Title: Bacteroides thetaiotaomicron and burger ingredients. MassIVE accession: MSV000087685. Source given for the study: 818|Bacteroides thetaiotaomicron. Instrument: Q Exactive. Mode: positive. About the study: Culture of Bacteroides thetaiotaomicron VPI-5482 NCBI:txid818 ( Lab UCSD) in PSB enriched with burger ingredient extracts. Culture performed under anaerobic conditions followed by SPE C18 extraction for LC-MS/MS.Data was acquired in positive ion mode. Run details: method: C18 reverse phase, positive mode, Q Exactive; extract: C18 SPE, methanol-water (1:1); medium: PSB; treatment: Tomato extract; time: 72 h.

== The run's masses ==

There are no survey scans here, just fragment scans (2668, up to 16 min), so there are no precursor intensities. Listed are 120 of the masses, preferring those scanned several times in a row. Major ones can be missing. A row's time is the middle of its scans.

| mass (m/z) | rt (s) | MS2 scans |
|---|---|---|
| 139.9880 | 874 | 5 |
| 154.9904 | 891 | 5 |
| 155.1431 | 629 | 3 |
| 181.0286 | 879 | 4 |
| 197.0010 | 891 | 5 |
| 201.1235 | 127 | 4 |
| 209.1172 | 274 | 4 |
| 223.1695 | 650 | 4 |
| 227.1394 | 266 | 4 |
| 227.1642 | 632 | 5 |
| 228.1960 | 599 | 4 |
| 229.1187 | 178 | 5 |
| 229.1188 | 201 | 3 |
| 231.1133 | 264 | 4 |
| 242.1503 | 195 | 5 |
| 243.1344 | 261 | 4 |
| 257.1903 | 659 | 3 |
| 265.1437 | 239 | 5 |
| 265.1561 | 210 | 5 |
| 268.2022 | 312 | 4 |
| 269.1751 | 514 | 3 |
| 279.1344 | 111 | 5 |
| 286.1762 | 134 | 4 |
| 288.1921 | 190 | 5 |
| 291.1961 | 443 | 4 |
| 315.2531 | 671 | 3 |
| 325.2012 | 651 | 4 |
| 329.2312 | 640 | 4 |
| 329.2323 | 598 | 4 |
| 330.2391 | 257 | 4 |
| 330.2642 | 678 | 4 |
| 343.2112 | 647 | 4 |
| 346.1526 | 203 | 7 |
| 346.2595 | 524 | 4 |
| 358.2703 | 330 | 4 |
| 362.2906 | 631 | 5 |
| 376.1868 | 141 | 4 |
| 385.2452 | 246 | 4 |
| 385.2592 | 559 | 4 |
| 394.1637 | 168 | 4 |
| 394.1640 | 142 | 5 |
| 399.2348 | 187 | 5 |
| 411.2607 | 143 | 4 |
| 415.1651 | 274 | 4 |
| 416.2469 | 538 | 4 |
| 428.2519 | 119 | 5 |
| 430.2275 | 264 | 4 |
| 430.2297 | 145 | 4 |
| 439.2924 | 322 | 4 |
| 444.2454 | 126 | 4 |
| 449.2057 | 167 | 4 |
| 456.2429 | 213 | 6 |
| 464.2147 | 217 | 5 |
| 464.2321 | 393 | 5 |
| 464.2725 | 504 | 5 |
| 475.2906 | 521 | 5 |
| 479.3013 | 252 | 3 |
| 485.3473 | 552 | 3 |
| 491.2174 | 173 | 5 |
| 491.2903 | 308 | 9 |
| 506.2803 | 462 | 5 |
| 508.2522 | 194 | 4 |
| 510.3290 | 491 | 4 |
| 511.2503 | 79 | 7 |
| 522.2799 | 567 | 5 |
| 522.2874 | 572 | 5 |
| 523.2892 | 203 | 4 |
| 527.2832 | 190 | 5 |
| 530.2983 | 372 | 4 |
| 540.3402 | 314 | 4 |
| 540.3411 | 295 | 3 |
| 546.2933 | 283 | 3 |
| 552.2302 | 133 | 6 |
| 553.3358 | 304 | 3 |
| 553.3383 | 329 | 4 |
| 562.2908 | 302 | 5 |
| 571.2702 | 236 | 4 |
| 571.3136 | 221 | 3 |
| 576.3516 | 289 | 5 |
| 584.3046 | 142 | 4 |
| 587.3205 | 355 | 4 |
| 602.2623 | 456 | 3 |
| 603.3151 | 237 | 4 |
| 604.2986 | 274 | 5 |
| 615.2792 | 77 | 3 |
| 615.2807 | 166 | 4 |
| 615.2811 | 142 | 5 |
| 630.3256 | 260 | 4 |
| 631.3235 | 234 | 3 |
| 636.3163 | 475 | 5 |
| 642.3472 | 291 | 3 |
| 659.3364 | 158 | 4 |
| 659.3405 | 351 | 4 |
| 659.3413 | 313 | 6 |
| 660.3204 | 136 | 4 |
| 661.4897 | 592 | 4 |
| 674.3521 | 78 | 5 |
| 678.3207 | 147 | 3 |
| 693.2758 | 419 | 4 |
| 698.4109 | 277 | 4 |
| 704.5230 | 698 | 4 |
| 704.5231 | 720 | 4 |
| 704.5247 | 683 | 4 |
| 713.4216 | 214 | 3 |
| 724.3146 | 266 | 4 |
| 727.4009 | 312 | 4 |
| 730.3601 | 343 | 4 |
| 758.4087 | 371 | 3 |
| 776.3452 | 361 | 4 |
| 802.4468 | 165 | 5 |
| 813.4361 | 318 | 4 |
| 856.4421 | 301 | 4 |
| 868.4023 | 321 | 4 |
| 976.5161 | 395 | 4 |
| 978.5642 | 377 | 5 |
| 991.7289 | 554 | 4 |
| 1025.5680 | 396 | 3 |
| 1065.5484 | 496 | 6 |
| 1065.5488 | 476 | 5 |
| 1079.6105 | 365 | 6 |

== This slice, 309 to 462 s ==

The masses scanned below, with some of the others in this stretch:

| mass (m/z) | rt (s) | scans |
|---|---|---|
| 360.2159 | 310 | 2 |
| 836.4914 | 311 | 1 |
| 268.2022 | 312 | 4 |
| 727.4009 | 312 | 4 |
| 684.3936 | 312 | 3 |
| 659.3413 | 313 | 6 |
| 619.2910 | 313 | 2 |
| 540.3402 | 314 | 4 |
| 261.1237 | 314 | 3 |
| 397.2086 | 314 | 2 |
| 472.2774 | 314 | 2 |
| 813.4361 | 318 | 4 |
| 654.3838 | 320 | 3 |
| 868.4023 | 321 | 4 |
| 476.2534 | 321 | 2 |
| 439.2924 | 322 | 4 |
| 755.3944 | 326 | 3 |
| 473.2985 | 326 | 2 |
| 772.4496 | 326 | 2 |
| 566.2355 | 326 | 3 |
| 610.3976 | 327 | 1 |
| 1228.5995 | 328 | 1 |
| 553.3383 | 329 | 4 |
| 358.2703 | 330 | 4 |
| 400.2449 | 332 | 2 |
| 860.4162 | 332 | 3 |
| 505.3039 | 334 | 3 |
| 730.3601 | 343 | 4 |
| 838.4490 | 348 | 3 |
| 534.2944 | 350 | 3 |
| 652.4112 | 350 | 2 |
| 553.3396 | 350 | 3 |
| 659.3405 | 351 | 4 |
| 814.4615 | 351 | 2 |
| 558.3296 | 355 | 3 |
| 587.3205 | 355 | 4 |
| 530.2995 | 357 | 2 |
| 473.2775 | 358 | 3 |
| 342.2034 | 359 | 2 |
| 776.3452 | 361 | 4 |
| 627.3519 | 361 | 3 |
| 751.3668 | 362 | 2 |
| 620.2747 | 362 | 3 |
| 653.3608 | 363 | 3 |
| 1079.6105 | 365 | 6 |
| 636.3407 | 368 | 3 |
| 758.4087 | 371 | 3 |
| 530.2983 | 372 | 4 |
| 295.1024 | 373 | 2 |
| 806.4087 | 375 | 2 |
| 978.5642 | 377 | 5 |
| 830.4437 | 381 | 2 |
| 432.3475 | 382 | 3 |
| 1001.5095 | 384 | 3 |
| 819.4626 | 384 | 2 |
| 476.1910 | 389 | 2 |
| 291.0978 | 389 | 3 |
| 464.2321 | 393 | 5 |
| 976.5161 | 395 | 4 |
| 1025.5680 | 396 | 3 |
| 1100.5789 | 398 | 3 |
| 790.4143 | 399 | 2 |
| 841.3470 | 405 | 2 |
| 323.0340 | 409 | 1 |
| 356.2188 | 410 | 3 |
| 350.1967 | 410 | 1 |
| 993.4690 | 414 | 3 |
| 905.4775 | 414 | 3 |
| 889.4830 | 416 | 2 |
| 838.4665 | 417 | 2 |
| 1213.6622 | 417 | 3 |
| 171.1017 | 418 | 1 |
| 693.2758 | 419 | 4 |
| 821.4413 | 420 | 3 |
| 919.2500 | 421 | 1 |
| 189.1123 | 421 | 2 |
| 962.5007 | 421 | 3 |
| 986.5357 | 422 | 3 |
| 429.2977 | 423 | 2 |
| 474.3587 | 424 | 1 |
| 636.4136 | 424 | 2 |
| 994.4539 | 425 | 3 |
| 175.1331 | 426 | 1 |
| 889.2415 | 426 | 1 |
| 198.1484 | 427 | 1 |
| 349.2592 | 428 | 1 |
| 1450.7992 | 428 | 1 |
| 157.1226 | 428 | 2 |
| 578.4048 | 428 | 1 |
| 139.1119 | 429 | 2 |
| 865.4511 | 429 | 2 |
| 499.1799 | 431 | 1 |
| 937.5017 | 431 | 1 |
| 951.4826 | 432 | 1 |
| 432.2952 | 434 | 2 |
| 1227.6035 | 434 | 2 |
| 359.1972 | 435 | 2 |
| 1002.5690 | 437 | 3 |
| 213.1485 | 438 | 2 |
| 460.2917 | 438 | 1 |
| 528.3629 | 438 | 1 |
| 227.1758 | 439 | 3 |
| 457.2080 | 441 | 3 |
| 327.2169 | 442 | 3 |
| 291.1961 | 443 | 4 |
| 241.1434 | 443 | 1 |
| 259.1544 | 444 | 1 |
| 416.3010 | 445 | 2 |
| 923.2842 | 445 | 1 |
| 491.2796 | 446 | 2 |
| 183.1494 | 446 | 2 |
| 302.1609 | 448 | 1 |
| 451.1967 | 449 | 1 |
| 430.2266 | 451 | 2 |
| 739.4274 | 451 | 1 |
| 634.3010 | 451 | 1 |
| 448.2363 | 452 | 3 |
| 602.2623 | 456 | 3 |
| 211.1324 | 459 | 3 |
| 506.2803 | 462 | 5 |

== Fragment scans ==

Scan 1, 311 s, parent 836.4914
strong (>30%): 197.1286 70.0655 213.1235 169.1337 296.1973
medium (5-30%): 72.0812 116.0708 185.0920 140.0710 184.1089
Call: Ion C39H66N9O11+, likely [M+H]+ of C39H65N9O11; structure open. This scan alone may not settle the call. (p = 0.71).
Annotated peaks:
- 296.1973 C15H26N3O3+
- 213.1235 C10H17N2O3+
- 197.1286 C10H17N2O2+
- 185.0920 C8H13N2O3+
- 184.1089 C8H14N3O2+
- 169.1337 C9H17N2O+
- 140.0710 C7H10NO2+
- 116.0708 C5H10NO2+
- 72.0812 C4H10N+
- 70.0655 C4H8N+

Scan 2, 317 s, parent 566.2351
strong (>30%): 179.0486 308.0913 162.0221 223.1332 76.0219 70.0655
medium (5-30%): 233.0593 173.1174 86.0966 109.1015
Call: Tentative composition C23H40N3O11S+. (p = 0.54).
Annotated peaks:
- 223.1332 C13H19O3+
- 173.1174 C9H17O3+
- 162.0221 C5H8NO3S+
- 109.1015 C8H13+
- 86.0966 C5H12N+
- 76.0219 C2H6NS+
- 70.0655 C4H8N+

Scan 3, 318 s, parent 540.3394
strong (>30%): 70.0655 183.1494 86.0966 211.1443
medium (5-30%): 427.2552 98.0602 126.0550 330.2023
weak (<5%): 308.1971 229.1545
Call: [M+H]+ of C26H45N5O7; a weak lead is CCC(C)C(N)C(=O)N1CCCC1C(=O)N1CCCC1C(=O)NC(CC(C)C)C(=O)NC(C(=O)O)C(C)O or something close to it. (p = 0.52).
Possible structures for C26H45N5O7 [M+H]+ (probability):
- 28% CCC(C)C(N)C(=O)N1CCCC1C(=O)N1CCCC1C(=O)NC(CC(C)C)C(=O)NC(C(=O)O)C(C)O
- 3% CCC(C)C(N)C(=O)N1CCCC1C(=O)N1CCCC1C(=O)NC(C(=O)NC(C(=O)O)C(C)O)C(C)CC (in silico)
- 3% CC(C)CC(N)C(=O)N1CCCC1C(=O)N1CCCC1C(=O)NC(CC(C)C)C(=O)NC(C(=O)O)C(C)O (in silico)
- 66% something else
Annotated peaks:
- 427.2552 C20H35N4O6+
- 330.2023 C15H28N3O5+
- 308.1971 C16H26N3O3+
- 211.1443 C11H19N2O2+
- 183.1494 C10H19N2O+
- 126.0550 C6H8NO2+
- 98.0602 C5H8NO+
- 86.0966 C5H12N+
- 70.0655 C4H8N+

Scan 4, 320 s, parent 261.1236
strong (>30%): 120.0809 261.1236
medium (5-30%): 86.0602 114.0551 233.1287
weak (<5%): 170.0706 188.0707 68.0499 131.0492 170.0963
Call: Likely cyclo(Phe-4-Hyp), O=C1C(Cc2ccccc2)N=C(O)C2CC(O)CN12 (C14H16N2O3, [M+H]+). (p = 0.73).
Possible structures for C14H16N2O3 [M+H]+ (probability):
- 73% cyclo(Phe-4-Hyp), O=C1C(Cc2ccccc2)N=C(O)C2CC(O)CN12
- 10% cyclo(-L-Phe-D-6-Hyp), O=C1C(Cc2ccccc2)N=C(O)C2(O)CCCN12
- 17% something else
Annotated peaks:
- 261.1236 C14H17N2O3+ precursor
- 233.1287 C13H17N2O2+ (loss of CO)
- 120.0809 C8H10N+ phenylalanine immonium
- 114.0551 C5H8NO2+
- 86.0602 C4H8NO+

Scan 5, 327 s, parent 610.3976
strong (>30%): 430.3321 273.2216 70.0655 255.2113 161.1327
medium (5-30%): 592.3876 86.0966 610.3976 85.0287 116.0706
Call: Ion C33H56NO9+, likely [M+H]+ of C33H55NO9; structure open. (p = 0.88).
Possible structures for C33H55NO9 [M+H]+ (probability):
- 5% CC1C2C(CC3C4CCC5CC(OC6OC(CO)C(O)C(O)C6O)CCC5(C)C4CCC32C)OC12NCC(CO)CC2O (in silico)
- 5% CC1C2C(CC3C4CCC5CC(O)CCC5(C)C4CCC32C)OC12NCC(CO)CC2OC1OC(CO)C(O)C(O)C1O (in silico)
- 90% something else
Annotated peaks:
- 610.3976 C33H56NO9+ precursor
- 592.3876 C33H54NO8+ (loss of H2O)
- 430.3321 C27H44NO3+
- 273.2216 C19H29O+
- 255.2113 C19H27+
- 161.1327 C12H17+
- 116.0706 C5H10NO2+
- 86.0966 C5H12N+
- 85.0287 C4H5O2+
- 70.0655 C4H8N+

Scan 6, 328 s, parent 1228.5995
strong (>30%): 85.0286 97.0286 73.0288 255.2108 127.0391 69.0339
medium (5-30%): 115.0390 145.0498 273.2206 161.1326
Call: Ion C56H94NO28+, likely [M+NH4]+ of C56H90O28; structure open. (p = 0.80).
Annotated peaks:
- 273.2206 C19H29O+
- 255.2108 C19H27+
- 161.1326 C12H17+
- 145.0498 C6H9O4+
- 127.0391 C6H7O3+
- 115.0390 C5H7O3+
- 97.0286 C5H5O2+
- 85.0286 C4H5O2+
- 73.0288 C3H5O2+
- 69.0339 C4H5O+

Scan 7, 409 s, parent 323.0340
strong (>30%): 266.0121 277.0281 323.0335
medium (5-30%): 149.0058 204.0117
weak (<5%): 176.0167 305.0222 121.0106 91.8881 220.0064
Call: Ion C13H11N2O6S+, likely [M+H]+ of C13H10N2O6S; structure open. (p = 1.00). Class: Carboxylic acids and derivatives.
Annotated peaks:
- 323.0335 C13H11N2O6S+ precursor
- 277.0281 C12H9N2O4S+ (loss of CH2O2)
- 266.0121 C11H8NO5S+ (loss of C2H3NO)
- 204.0117 C10H6NO2S+
- 149.0058 C8H5OS+

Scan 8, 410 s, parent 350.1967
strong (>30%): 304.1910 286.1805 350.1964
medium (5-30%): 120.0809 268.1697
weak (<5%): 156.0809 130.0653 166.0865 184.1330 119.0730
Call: Ion C19H28NO5+, likely [M+H]+ of C19H27NO5; structure open. (p = 0.92). Class: Carboxylic acids and derivatives.
Annotated peaks:
- 350.1964 C19H28NO5+ precursor
- 304.1910 C18H26NO3+ (loss of CH2O2)
- 286.1805 C18H24NO2+ (loss of CH2O2 + H2O)
- 268.1697 C18H22NO+
- 120.0809 C8H10N+

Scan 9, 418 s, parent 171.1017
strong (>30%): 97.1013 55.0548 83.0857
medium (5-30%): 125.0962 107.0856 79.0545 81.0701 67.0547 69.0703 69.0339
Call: Ion formula C9H15O3+; adduct and structure open. (p = 1.00).
Annotated peaks:
- 125.0962 C8H13O+ (loss of CH2O2)
- 107.0856 C8H11+ (loss of CH2O2 + H2O)
- 97.1013 C7H13+ (loss of C2H2O3)
- 83.0857 C6H11+ (loss of C3H4O3)
- 81.0701 C6H9+ (loss of C3H6O3)
- 79.0545 C6H7+ (loss of C3H8O3)
- 69.0703 C5H9+
- 69.0339 C4H5O+
- 67.0547 C5H7+
- 55.0548 C4H7+

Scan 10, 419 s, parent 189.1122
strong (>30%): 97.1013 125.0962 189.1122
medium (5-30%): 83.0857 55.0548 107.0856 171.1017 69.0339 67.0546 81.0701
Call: [M+H]+ of Azelaic acid (C9H16O4); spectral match. O=C(O)CCCCCCCC(=O)O Lipid shorthand: FA 9:1;O2.
Annotated peaks:
- 189.1122 C9H17O4+ precursor
- 171.1017 C9H15O3+ (loss of H2O)
- 125.0962 C8H13O+ (loss of CH2O2 + H2O)
- 107.0856 C8H11+
- 97.1013 C7H13+ (loss of C2H4O4)
- 83.0857 C6H11+
- 81.0701 C6H9+
- 69.0339 C4H5O+
- 67.0546 C5H7+
- 55.0548 C4H7+

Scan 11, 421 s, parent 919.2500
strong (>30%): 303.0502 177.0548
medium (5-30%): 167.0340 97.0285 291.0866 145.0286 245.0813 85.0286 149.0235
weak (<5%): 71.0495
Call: Ion formula C42H47O23+; adduct and structure open. (p = 1.00).
Annotated peaks:
- 303.0502 C15H11O7+
- 291.0866 C15H15O6+
- 245.0813 C14H13O4+
- 177.0548 C10H9O3+
- 167.0340 C8H7O4+
- 149.0235 C8H5O3+
- 145.0286 C9H5O2+
- 97.0285 C5H5O2+
- 85.0286 C4H5O2+
- 71.0495 C4H7O+

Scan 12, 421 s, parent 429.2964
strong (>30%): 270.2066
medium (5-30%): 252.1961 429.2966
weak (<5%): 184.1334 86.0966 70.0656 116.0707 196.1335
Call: Tentative composition C22H41N2O6+. (p = 0.60).
Annotated peaks:
- 429.2966 C22H41N2O6+ precursor
- 270.2066 C15H28NO3+
- 252.1961 C15H26NO2+
- 184.1334 C10H18NO2+
- 86.0966 C5H12N+

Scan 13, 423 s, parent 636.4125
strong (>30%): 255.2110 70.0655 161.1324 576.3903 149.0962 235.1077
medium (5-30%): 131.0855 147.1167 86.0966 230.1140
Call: Ion C35H58NO9+, likely [M+H]+ of C35H57NO9; structure open. (p = 0.89).
Possible structures for C35H57NO9 [M+H]+ (probability):
- 18% CC(=O)OC1CC(C)CNC12OC1CC3C4CCC5CC(OC6OC(CO)C(O)C(O)C6O)CCC5(C)C4CCC3(C)C1C2C (in silico)
- 82% something else
Annotated peaks:
- 576.3903 C33H54NO7+ (loss of C2H4O2)
- 255.2110 C19H27+
- 161.1324 C12H17+
- 149.0962 C10H13O+
- 147.1167 C11H15+
- 131.0855 C10H11+
- 86.0966 C5H12N+
- 70.0655 C4H8N+

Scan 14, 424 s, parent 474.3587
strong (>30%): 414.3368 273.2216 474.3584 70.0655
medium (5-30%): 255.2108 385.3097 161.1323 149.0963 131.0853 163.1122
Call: Tentative composition C29H48NO4+. (p = 0.80).
Annotated peaks:
- 474.3584 C29H48NO4+ precursor
- 414.3368 C27H44NO2+ (loss of C2H4O2)
- 385.3097 C26H41O2+ (loss of C3H7NO2)
- 273.2216 C19H29O+
- 255.2108 C19H27+
- 163.1122 C11H15O+
- 161.1323 C12H17+
- 149.0963 C10H13O+
- 131.0853 C10H11+
- 70.0655 C4H8N+

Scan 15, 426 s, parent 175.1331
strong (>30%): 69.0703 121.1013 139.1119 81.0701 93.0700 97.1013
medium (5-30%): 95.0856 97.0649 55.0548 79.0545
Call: Ion C9H19O3+, likely [M+H]+ of C9H18O3; structure open. (p = 0.98).
Possible structures for C9H18O3 [M+H]+ (probability):
- 11% 9-Hydroxynonanoic acid, O=C(O)CCCCCCCCO
- 4% Nonanoic acid, 3-hydroxy-, (S)-, CCCCCCC(O)CC(=O)O
- 85% something else
Annotated peaks:
- 139.1119 C9H15O+ (loss of 2 H2O)
- 121.1013 C9H13+ (loss of 3 H2O)
- 97.1013 C7H13+ (loss of C2H6O3)
- 97.0649 C6H9O+
- 95.0856 C7H11+
- 93.0700 C7H9+
- 81.0701 C6H9+
- 79.0545 C6H7+
- 69.0703 C5H9+
- 55.0548 C4H7+

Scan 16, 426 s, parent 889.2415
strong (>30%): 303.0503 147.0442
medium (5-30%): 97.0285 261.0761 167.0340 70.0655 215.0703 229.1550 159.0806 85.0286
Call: Fragments with one fitting formula: 97.0285 C5H5O2+, 85.0286 C4H5O2+, 70.0655 C4H8N+.

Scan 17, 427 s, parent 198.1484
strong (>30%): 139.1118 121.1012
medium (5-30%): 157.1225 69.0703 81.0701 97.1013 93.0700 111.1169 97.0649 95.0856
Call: Ion formula C11H20NO2+; adduct and structure open. (p = 0.91).
Annotated peaks:
- 157.1225 C9H17O2+ (loss of C2H3N)
- 139.1118 C9H15O+ (loss of C2H5NO)
- 121.1012 C9H13+ (loss of C2H7NO2)
- 111.1169 C8H15+ (loss of C3H5NO2)
- 97.1013 C7H13+
- 97.0649 C6H9O+
- 95.0856 C7H11+
- 93.0700 C7H9+
- 81.0701 C6H9+
- 69.0703 C5H9+

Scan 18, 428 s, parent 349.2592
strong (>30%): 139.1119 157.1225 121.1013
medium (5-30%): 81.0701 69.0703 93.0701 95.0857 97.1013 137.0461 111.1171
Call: Candidate ion formulas, none certain: C18H37O6+ 0.80. Top candidate: [M+H]+ of C18H36O6. Under C18H37O6+: assigned product ions: 157.1225 C9H17O2+, 139.1119 C9H15O+, 121.1013 C9H13+, 111.1171 C8H15+, 97.1013 C7H13+, 95.0857 C7H11+, 93.0701 C7H9+, 81.0701 C6H9+, 69.0703 C5H9+.

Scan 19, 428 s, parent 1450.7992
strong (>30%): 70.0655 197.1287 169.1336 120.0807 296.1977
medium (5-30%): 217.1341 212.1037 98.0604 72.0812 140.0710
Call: Fragments with one fitting formula: 169.1336 C9H17N2O+, 140.0710 C7H10NO2+, 120.0807 C8H10N+, 98.0604 C5H8NO+, 72.0812 C4H10N+, 70.0655 C4H8N+. Commonly read as 120.0807 (phenylalanine immonium), 70.0655 (proline immonium), though other structures fit.

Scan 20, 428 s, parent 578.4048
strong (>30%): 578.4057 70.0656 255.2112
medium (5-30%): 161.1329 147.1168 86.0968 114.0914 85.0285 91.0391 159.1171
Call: [M+H]+ of C33H55NO7; a weak lead is CC1CCC2(NC1)OC1CC3C4CCC5CC(OC6OC(CO)C(O)C(O)C6O)CCC5(C)C4CCC3(C)C1C2C or something close to it. (p = 0.53).
Annotated peaks:
- 578.4057 C33H56NO7+ precursor
- 255.2112 C19H27+
- 161.1329 C12H17+
- 159.1171 C12H15+
- 147.1168 C11H15+
- 114.0914 C6H12NO+
- 91.0391 C3H7O3+
- 86.0968 C5H12N+
- 85.0285 C4H5O2+
- 70.0656 C4H8N+

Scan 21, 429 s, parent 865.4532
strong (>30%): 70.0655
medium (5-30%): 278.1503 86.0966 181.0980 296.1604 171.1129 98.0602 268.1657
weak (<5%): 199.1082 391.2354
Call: Tentative composition C40H65N8O11S+. (p = 0.77).
Annotated peaks:
- 296.1604 C14H22N3O4+
- 278.1503 C14H20N3O3+
- 268.1657 C13H22N3O3+
- 171.1129 C8H15N2O2+
- 98.0602 C5H8NO+
- 86.0966 C5H12N+
- 70.0655 C4H8N+

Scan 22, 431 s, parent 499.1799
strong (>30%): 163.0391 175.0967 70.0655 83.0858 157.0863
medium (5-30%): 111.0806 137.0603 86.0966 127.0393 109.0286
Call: Fragments with one fitting formula: 157.0863 C8H13O3+, 137.0603 C8H9O2+, 127.0393 C6H7O3+, 111.0806 C7H11O+, 109.0286 C6H5O2+, 86.0966 C5H12N+, 83.0858 C6H11+, 70.0655 C4H8N+. Commonly read as 86.0966 (leucine or isoleucine immonium), 70.0655 (proline immonium), though other structures fit.

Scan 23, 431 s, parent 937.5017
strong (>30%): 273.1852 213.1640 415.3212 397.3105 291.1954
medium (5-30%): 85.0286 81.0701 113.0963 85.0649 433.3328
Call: Fragments with one fitting formula: 113.0963 C7H13O+, 85.0649 C5H9O+, 85.0286 C4H5O2+, 81.0701 C6H9+.

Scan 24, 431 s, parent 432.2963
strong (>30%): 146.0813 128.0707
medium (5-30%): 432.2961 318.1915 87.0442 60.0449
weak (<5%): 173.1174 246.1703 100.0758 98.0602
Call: Tentative composition C22H42NO7+. (p = 0.76).
Annotated peaks:
- 432.2961 C22H42NO7+ precursor
- 318.1915 C15H28NO6+
- 146.0813 C6H12NO3+
- 128.0707 C6H10NO2+
- 87.0442 C4H7O2+
- 60.0449 C2H6NO+

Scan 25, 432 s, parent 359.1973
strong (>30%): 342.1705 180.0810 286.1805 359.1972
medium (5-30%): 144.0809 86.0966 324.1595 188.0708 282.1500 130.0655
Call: Ion C20H27N2O4+, likely [M+H]+ of C20H26N2O4; structure open. (p = 0.85).
Possible structures for C20H26N2O4 [M+H]+ (probability):
- 17% O=C(O)CCCCCCCC1NC(C(=O)O)Cc2c1[nH]c1ccccc21 (in silico)
- 83% something else
Annotated peaks:
- 359.1972 C20H27N2O4+ precursor
- 342.1705 C20H24NO4+ (loss of NH3)
- 324.1595 C20H22NO3+ (loss of H2O + NH3)
- 286.1805 C18H24NO2+ (loss of C2H3NO2)
- 282.1500 C18H20NO2+ (loss of C2H7NO2)
- 188.0708 C11H10NO2+
- 180.0810 C13H10N+
- 144.0809 C10H10N+
- 130.0655 C9H8N+
- 86.0966 C5H12N+

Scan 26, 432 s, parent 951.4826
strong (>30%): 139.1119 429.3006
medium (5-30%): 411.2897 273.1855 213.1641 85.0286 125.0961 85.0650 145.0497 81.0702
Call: Fragments with one fitting formula: 145.0497 C6H9O4+, 139.1119 C9H15O+, 125.0961 C8H13O+, 85.0650 C5H9O+, 85.0286 C4H5O2+, 81.0702 C6H9+.

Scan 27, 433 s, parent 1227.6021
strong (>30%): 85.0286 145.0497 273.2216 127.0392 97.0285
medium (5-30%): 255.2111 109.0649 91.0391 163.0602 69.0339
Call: Ion formula C57H95O28+; adduct and structure open. (p = 0.97). Class: Steroids and steroid derivatives.
Annotated peaks:
- 273.2216 C19H29O+
- 255.2111 C19H27+
- 163.0602 C6H11O5+
- 145.0497 C6H9O4+
- 127.0392 C6H7O3+
- 109.0649 C7H9O+
- 97.0285 C5H5O2+
- 91.0391 C3H7O3+
- 85.0286 C4H5O2+
- 69.0339 C4H5O+

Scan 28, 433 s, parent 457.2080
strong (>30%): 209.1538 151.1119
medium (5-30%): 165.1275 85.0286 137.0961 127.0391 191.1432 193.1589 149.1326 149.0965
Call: Ion formula C22H33O10+; adduct and structure open. (p = 0.99).
Annotated peaks:
- 209.1538 C13H21O2+
- 193.1589 C13H21O+
- 191.1432 C13H19O+
- 165.1275 C11H17O+
- 151.1119 C10H15O+
- 149.1326 C11H17+
- 149.0965 C10H13O+
- 137.0961 C9H13O+
- 127.0391 C6H7O3+
- 85.0286 C4H5O2+

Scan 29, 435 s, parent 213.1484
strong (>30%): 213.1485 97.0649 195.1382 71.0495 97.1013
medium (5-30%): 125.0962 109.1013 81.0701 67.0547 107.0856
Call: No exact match. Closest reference: 12-Hydroxy lauric acid, O=C(O)CCCCCCCCCCCO ([M+H-H2O]+ 199.1693), shifted by +13.9793 (+O -H2). That gives C12H21O3+. The formula is firmer than the structure.
Annotated peaks:
- 213.1485 C12H21O3+ precursor
- 195.1382 C12H19O2+ (loss of H2O)
- 125.0962 C8H13O+ (loss of C4H8O2)
- 109.1013 C8H13+
- 107.0856 C8H11+
- 97.1013 C7H13+
- 97.0649 C6H9O+
- 81.0701 C6H9+
- 71.0495 C4H7O+
- 67.0547 C5H7+

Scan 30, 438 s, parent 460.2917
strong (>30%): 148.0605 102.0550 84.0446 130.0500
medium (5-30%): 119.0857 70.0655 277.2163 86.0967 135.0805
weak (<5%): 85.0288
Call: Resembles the [M+H]+ spectrum of 3-hydroxyhexadecanoyl glutamic acid (CCCCCCCCCCCCCC(O)CC(=O)NC(CCC(=O)O)C(=O)O, m/z 402.2850); the precursor differs by +C2H2O2. So [M+H]+ of C23H41NO8. The scaffold is a hypothesis.
Annotated peaks:
- 277.2163 C18H29O2+
- 148.0605 C5H10NO4+
- 130.0500 C5H8NO3+
- 102.0550 C4H8NO2+
- 85.0288 C4H5O2+
- 84.0446 C4H6NO+

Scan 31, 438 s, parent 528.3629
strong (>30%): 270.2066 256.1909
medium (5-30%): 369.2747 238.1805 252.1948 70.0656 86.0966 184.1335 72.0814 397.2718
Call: Fragments with one fitting formula: 86.0966 C5H12N+, 72.0814 C4H10N+, 70.0656 C4H8N+.

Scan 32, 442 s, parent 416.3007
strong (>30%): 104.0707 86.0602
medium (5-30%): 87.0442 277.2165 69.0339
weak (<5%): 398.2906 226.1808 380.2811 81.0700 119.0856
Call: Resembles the [M+H]+ spectrum of 3-hydroxyhexadecanoyl GABA (CCCCCCCCCCCCCC(O)CC(=O)NCCCC(=O)O, m/z 358.2952); the precursor differs by +C2H2O2. Formula C22H41NO6, [M+H]+. The scaffold is a hypothesis.
Annotated peaks:
- 398.2906 C22H40NO5+ (loss of H2O)
- 380.2811 C22H38NO4+ (loss of 2 H2O)
- 104.0707 C4H10NO2+
- 87.0442 C4H7O2+
- 86.0602 C4H8NO+
- 81.0700 C6H9+
- 69.0339 C4H5O+

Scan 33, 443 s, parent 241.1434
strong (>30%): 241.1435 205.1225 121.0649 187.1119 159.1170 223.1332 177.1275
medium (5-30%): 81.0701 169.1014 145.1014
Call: Ion formula C13H21O4+; adduct and structure open. (p = 1.00).
Annotated peaks:
- 241.1435 C13H21O4+ precursor
- 223.1332 C13H19O3+ (loss of H2O)
- 205.1225 C13H17O2+ (loss of 2 H2O)
- 187.1119 C13H15O+ (loss of 3 H2O)
- 177.1275 C12H17O+ (loss of CH2O2 + H2O)
- 169.1014 C13H13+
- 159.1170 C12H15+
- 145.1014 C11H13+
- 121.0649 C8H9O+
- 81.0701 C6H9+

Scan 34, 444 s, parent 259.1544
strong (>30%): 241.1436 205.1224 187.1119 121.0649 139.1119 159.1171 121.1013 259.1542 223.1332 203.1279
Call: Ion C13H23O5+, likely [M+H]+ of C13H22O5; structure open. (p = 0.97).
Possible structures for C13H22O5 [M+H]+ (probability):
- 12% O=C(O)CCCCCCCCC(=O)CCC(=O)O (in silico)
- 4% 7-oxotridecanedioic acid, O=C(O)CCCCCC(=O)CCCCCC(=O)O
- 84% something else
Annotated peaks:
- 259.1542 C13H23O5+ precursor
- 241.1436 C13H21O4+ (loss of H2O)
- 223.1332 C13H19O3+ (loss of 2 H2O)
- 205.1224 C13H17O2+ (loss of 3 H2O)
- 203.1279 C10H19O4+ (loss of C3H4O)
- 187.1119 C13H15O+
- 159.1171 C12H15+
- 139.1119 C9H15O+
- 121.1013 C9H13+
- 121.0649 C8H9O+

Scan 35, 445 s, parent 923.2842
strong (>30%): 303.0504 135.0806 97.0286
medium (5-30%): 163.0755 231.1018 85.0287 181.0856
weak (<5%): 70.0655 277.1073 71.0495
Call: Tentative composition C42H51O23+. (p = 0.66).
Annotated peaks:
- 303.0504 C15H11O7+
- 277.1073 C15H17O5+
- 231.1018 C14H15O3+
- 181.0856 C10H13O3+
- 163.0755 C10H11O2+
- 135.0806 C9H11O+
- 97.0286 C5H5O2+
- 85.0287 C4H5O2+
- 71.0495 C4H7O+

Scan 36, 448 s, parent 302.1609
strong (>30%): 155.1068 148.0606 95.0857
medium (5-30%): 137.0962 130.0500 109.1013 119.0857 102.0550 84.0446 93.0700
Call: Ion C14H24NO6+, likely [M+H]+ of C14H23NO6; structure open. (p = 0.92). Class: Carboxylic acids and derivatives.
Annotated peaks:
- 155.1068 C9H15O2+
- 148.0606 C5H10NO4+
- 137.0962 C9H13O+
- 130.0500 C5H8NO3+
- 119.0857 C9H11+
- 109.1013 C8H13+
- 102.0550 C4H8NO2+
- 95.0857 C7H11+
- 93.0700 C7H9+
- 84.0446 C4H6NO+

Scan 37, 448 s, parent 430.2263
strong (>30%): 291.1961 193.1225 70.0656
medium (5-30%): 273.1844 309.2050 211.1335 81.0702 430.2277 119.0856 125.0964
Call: Ion C21H36NO6S+, likely [M+H]+ of C21H35NO6S; structure open. (p = 0.78).
Annotated peaks:
- 430.2277 C21H36NO6S+ precursor
- 291.1961 C18H27O3+
- 273.1844 C18H25O2+
- 211.1335 C12H19O3+
- 193.1225 C12H17O2+
- 125.0964 C8H13O+
- 119.0856 C9H11+
- 81.0702 C6H9+
- 70.0656 C4H8N+

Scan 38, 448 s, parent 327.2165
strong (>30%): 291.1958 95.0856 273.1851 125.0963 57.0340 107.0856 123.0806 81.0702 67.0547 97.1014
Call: Formula only (level 4): ion C18H31O5+; adduct uncertain.
Annotated peaks:
- 291.1958 C18H27O3+ (loss of 2 H2O)
- 273.1851 C18H25O2+ (loss of 3 H2O)
- 125.0963 C8H13O+
- 123.0806 C8H11O+
- 107.0856 C8H11+
- 97.1014 C7H13+
- 95.0856 C7H11+
- 81.0702 C6H9+
- 67.0547 C5H7+
- 57.0340 C3H5O+

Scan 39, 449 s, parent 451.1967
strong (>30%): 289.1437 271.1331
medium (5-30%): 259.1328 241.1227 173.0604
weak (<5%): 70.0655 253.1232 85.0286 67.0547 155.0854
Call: Ion C23H31O9+, likely [M+H]+ of C23H30O9; structure open. (p = 0.86).
Annotated peaks:
- 289.1437 C17H21O4+
- 271.1331 C17H19O3+
- 259.1328 C16H19O3+
- 253.1232 C17H17O2+
- 241.1227 C16H17O2+
- 173.0604 C11H9O2+

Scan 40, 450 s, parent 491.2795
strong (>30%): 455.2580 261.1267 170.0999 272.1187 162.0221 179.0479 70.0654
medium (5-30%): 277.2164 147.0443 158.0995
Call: Losses from the precursor: 2 H2O to 455.2580. Fragments with one fitting formula: 70.0654 C4H8N+. Commonly read as 70.0654 (proline immonium), though other structures fit. Candidate ion formulas, none certain: C23H43N2O7S+ 0.14.

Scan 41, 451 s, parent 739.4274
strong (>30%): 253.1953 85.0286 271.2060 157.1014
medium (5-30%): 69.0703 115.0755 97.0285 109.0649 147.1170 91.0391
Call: Ion C39H63O13+, likely [M+H]+ of C39H62O13; structure open. (p = 0.86).
Possible structures (probability):
- 10% Melongoside F, CC1CCC2(OC1)OC1CC3C4CC=C5CC(OC6OC(CO)C(O)C(O)C6OC6OC(CO)C(O)C(O)C6O)CCC5(C)C4CCC3(C)C1C2C as [M+H]+
- 5% Funkioside C, CC1CCC2(OC1)OC1CC3C4CC=C5CC(OC6OC(CO)C(OC7OC(CO)C(O)C(O)C7O)C(O)C6O)CCC5(C)C4CCC3(C)C1C2C as [M+H]+
- 5% CC(CCC1(O)OC2CC3C4CC=C5CC(OC6OC(CO)C(O)C(O)C6O)CCC5(C)C4CCC3(C)C2C1C)COC1OC(CO)C(O)C(O)C1O as [M+H-H2O]+
- 80% something else
Annotated peaks:
- 271.2060 C19H27O+
- 253.1953 C19H25+
- 157.1014 C12H13+
- 147.1170 C11H15+
- 115.0755 C6H11O2+
- 109.0649 C7H9O+
- 97.0285 C5H5O2+
- 91.0391 C3H7O3+
- 85.0286 C4H5O2+
- 69.0703 C5H9+

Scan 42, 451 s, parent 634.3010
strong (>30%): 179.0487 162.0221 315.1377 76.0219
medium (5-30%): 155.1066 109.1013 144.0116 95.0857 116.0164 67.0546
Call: Tentative composition C28H48N3O11S+. (p = 0.74).
Annotated peaks:
- 162.0221 C5H8NO3S+
- 155.1066 C9H15O2+
- 144.0116 C5H6NO2S+
- 116.0164 C4H6NOS+
- 109.1013 C8H13+
- 95.0857 C7H11+
- 76.0219 C2H6NS+
- 67.0546 C5H7+

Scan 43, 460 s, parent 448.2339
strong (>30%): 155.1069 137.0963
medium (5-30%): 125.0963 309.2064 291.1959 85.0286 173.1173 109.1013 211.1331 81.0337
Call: Tentative composition C21H38NO7S+. (p = 0.58).
Annotated peaks:
- 309.2064 C18H29O4+
- 291.1959 C18H27O3+
- 211.1331 C12H19O3+
- 173.1173 C9H17O3+
- 155.1069 C9H15O2+
- 137.0963 C9H13O+
- 125.0963 C8H13O+
- 109.1013 C8H13+
- 85.0286 C4H5O2+
- 81.0337 C5H5O+

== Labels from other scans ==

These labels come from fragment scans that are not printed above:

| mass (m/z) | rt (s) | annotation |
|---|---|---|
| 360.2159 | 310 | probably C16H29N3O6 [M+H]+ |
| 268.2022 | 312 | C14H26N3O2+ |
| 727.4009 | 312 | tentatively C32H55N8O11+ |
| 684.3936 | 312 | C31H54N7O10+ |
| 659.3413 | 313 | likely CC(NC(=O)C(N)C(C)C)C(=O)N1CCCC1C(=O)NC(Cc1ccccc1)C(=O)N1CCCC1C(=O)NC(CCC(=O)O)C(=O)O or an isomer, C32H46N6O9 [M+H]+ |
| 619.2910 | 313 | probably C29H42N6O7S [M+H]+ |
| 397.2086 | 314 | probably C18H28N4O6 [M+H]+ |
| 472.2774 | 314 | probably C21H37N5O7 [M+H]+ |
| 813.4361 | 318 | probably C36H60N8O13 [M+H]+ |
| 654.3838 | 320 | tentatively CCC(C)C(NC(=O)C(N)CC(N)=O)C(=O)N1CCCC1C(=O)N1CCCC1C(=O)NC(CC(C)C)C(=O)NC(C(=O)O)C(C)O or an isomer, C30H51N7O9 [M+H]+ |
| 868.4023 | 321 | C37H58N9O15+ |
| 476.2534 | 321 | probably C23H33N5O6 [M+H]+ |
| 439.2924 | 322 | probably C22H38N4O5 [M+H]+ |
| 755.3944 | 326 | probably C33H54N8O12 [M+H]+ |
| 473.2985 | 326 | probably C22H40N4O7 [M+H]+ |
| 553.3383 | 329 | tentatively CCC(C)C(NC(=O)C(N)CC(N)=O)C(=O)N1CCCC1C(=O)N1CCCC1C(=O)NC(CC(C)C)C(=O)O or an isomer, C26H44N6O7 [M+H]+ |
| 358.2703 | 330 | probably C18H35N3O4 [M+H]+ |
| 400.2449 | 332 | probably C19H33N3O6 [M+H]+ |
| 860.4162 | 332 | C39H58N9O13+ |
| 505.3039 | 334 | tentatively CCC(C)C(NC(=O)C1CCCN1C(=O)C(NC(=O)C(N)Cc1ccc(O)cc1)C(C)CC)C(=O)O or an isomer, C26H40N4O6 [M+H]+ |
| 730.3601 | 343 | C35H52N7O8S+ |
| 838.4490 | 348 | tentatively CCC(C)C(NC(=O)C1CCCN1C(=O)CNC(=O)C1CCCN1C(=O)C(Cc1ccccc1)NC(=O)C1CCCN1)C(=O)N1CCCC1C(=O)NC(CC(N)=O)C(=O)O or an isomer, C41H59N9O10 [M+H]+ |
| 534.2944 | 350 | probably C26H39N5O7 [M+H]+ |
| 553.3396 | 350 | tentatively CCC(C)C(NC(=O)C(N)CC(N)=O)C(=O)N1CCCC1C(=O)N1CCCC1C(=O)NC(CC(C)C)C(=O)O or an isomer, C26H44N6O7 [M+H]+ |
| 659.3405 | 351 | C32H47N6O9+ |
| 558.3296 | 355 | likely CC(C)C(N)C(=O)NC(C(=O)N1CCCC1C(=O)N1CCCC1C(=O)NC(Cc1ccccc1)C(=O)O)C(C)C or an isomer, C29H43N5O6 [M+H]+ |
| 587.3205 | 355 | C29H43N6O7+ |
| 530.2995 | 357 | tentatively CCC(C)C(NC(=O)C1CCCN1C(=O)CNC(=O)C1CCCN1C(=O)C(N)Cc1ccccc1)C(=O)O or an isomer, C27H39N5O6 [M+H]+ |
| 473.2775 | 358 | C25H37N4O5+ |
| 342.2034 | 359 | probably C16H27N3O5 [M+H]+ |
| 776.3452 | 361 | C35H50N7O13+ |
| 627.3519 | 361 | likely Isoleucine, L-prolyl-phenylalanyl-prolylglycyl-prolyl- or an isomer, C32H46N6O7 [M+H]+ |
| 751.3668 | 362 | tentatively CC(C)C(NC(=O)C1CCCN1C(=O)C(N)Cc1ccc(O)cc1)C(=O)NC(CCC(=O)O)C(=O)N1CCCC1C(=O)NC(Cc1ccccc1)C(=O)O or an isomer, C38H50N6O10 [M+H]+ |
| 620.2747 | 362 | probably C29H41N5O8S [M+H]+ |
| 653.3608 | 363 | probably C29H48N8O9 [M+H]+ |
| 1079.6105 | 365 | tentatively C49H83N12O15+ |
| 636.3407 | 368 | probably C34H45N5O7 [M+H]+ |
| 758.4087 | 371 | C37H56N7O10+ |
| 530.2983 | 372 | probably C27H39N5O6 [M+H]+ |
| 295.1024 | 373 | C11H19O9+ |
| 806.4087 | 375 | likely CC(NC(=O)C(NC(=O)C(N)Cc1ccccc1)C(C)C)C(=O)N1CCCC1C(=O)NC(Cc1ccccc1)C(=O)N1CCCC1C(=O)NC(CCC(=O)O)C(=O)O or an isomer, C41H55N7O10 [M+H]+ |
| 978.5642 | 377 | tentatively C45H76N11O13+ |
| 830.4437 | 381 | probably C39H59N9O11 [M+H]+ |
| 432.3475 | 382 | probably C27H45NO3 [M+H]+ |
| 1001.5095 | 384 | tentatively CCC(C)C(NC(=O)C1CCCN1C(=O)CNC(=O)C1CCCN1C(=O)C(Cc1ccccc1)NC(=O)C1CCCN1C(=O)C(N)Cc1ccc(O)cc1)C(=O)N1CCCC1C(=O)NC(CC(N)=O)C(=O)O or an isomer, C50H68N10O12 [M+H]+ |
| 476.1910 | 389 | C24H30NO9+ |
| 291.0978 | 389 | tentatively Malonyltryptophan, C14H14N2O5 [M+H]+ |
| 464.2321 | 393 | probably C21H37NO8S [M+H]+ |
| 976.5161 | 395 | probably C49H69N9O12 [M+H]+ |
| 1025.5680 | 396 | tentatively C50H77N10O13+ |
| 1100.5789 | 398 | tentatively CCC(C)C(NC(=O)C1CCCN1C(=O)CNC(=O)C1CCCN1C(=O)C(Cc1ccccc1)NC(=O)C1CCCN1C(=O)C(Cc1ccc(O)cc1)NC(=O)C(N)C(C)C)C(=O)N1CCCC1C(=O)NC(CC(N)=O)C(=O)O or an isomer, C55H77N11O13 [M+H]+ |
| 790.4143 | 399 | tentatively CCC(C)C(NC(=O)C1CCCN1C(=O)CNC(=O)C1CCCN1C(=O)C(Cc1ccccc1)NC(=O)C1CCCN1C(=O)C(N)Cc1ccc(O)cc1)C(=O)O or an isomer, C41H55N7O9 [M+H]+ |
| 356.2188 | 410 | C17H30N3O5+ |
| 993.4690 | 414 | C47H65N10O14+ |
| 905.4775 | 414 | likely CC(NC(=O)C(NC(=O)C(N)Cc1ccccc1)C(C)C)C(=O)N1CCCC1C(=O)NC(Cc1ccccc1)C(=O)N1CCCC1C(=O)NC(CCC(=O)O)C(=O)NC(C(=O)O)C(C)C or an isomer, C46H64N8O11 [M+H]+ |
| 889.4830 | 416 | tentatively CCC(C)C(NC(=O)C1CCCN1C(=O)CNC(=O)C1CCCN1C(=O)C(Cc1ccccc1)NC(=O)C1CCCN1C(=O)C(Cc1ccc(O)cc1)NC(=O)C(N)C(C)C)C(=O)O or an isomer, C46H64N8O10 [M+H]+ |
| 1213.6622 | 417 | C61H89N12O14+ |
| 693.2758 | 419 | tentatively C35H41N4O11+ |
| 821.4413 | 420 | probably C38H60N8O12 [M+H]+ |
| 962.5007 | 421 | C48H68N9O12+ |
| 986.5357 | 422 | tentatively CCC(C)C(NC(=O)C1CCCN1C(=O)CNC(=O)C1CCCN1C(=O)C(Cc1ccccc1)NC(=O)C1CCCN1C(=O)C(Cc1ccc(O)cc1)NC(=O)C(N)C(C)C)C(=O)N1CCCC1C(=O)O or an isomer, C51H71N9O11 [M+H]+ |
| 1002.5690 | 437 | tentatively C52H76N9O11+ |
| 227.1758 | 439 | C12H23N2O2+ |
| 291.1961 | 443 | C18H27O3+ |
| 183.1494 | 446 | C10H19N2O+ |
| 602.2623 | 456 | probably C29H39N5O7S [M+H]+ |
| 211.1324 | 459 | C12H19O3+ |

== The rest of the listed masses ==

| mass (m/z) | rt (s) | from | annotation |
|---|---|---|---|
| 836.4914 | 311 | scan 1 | probably C39H65N9O11 [M+H]+ |
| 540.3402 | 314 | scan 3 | tentatively CCC(C)C(N)C(=O)N1CCCC1C(=O)N1CCCC1C(=O)NC(CC(C)C)C(=O)NC(C(=O)O)C(C)O or an isomer, C26H45N5O7 [M+H]+ |
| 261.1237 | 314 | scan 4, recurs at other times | likely cyclo(Phe-4-Hyp), C14H16N2O3 [M+H]+ (perhaps background, or a peak's tail) |
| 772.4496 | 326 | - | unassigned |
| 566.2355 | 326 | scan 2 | tentatively C23H40N3O11S+ |
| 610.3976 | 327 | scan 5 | probably C33H55NO9 [M+H]+ |
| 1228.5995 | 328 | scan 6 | probably C56H90O28 [M+NH4]+ |
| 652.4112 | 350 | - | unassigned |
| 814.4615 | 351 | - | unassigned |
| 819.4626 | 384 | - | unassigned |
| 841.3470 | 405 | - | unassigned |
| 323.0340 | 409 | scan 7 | probably C13H10N2O6S [M+H]+ |
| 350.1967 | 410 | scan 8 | probably C19H27NO5 [M+H]+ |
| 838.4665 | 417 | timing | probably [M+NH4]+ of the molecule that gives 821.4413 (C38H60N8O12) |
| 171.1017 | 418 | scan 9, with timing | probably [M+H-H2O]+ of the molecule that gives 189.1123 (putatively Azelaic acid) |
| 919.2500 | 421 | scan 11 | C42H47O23+ |
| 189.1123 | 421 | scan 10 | putatively Azelaic acid, C9H16O4 [M+H]+ |
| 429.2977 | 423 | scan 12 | tentatively C22H41N2O6+ |
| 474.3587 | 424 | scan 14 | tentatively C29H48NO4+ |
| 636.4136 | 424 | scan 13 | probably C35H57NO9 [M+H]+ |
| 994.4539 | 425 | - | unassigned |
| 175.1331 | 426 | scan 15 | probably C9H18O3 [M+H]+ |
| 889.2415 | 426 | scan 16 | unassigned |
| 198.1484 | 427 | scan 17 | C11H20NO2+ |
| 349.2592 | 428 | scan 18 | unassigned |
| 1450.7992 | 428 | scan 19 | unassigned |
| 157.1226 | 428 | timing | probably [M+H-H2O]+ of the molecule that gives 175.1331 (C9H18O3) |
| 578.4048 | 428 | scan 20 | tentatively CC1CCC2(NC1)OC1CC3C4CCC5CC(OC6OC(CO)C(O)C(O)C6O)CCC5(C)C4CCC3(C)C1C2C or an isomer, C33H55NO7 [M+H]+ |
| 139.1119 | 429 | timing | probably [M+H-2H2O]+ of the molecule that gives 175.1331 (C9H18O3) |
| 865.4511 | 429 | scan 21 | tentatively C40H65N8O11S+ |
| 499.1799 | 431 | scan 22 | unassigned |
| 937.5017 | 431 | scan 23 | unassigned |
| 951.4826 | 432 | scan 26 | unassigned |
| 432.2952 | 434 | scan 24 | tentatively C22H42NO7+ |
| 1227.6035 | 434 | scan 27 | C57H95O28+ |
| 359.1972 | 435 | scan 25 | probably C20H26N2O4 [M+H]+ |
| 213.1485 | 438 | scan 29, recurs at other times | C12H21O3+ (perhaps background, or a peak's tail) |
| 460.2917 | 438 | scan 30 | probably C23H41NO8 [M+H]+ |
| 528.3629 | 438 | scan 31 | unassigned |
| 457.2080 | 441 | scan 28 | C22H33O10+ |
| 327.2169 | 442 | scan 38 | C18H31O5+ |
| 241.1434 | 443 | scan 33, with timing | probably [M+H-H2O]+ of the molecule that gives 259.1544 (C13H22O5) |
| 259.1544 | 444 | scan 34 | probably C13H22O5 [M+H]+ |
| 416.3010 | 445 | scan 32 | probably C22H41NO6 [M+H]+ |
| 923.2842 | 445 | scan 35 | tentatively C42H51O23+ |
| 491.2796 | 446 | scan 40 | unassigned |
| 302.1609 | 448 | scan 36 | probably C14H23NO6 [M+H]+ |
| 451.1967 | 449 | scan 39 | probably C23H30O9 [M+H]+ |
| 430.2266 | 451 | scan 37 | probably C21H35NO6S [M+H]+ |
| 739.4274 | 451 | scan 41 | probably C39H62O13 [M+H]+ |
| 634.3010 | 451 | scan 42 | tentatively C28H48N3O11S+ |
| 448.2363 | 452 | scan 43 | tentatively C21H38NO7S+ |
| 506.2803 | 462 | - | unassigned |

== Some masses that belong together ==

- At 420 s, 2 masses probably come from one molecule, C38H60N8O12: 821.4413 [M+H]+ and 838.4665 [M+NH4]+.
- At 421 s, 2 masses probably come from one molecule, putatively Azelaic acid (C9H16O4): 189.1123 [M+H]+ and 171.1017 [M+H-H2O]+.
- At 426 s, 3 masses probably come from one molecule, C9H18O3: 175.1331 [M+H]+, 157.1226 [M+H-H2O]+ and 139.1119 [M+H-2H2O]+.
- At 444 s, 2 masses probably come from one molecule, C13H22O5: 259.1544 [M+H]+ and 241.1434 [M+H-H2O]+.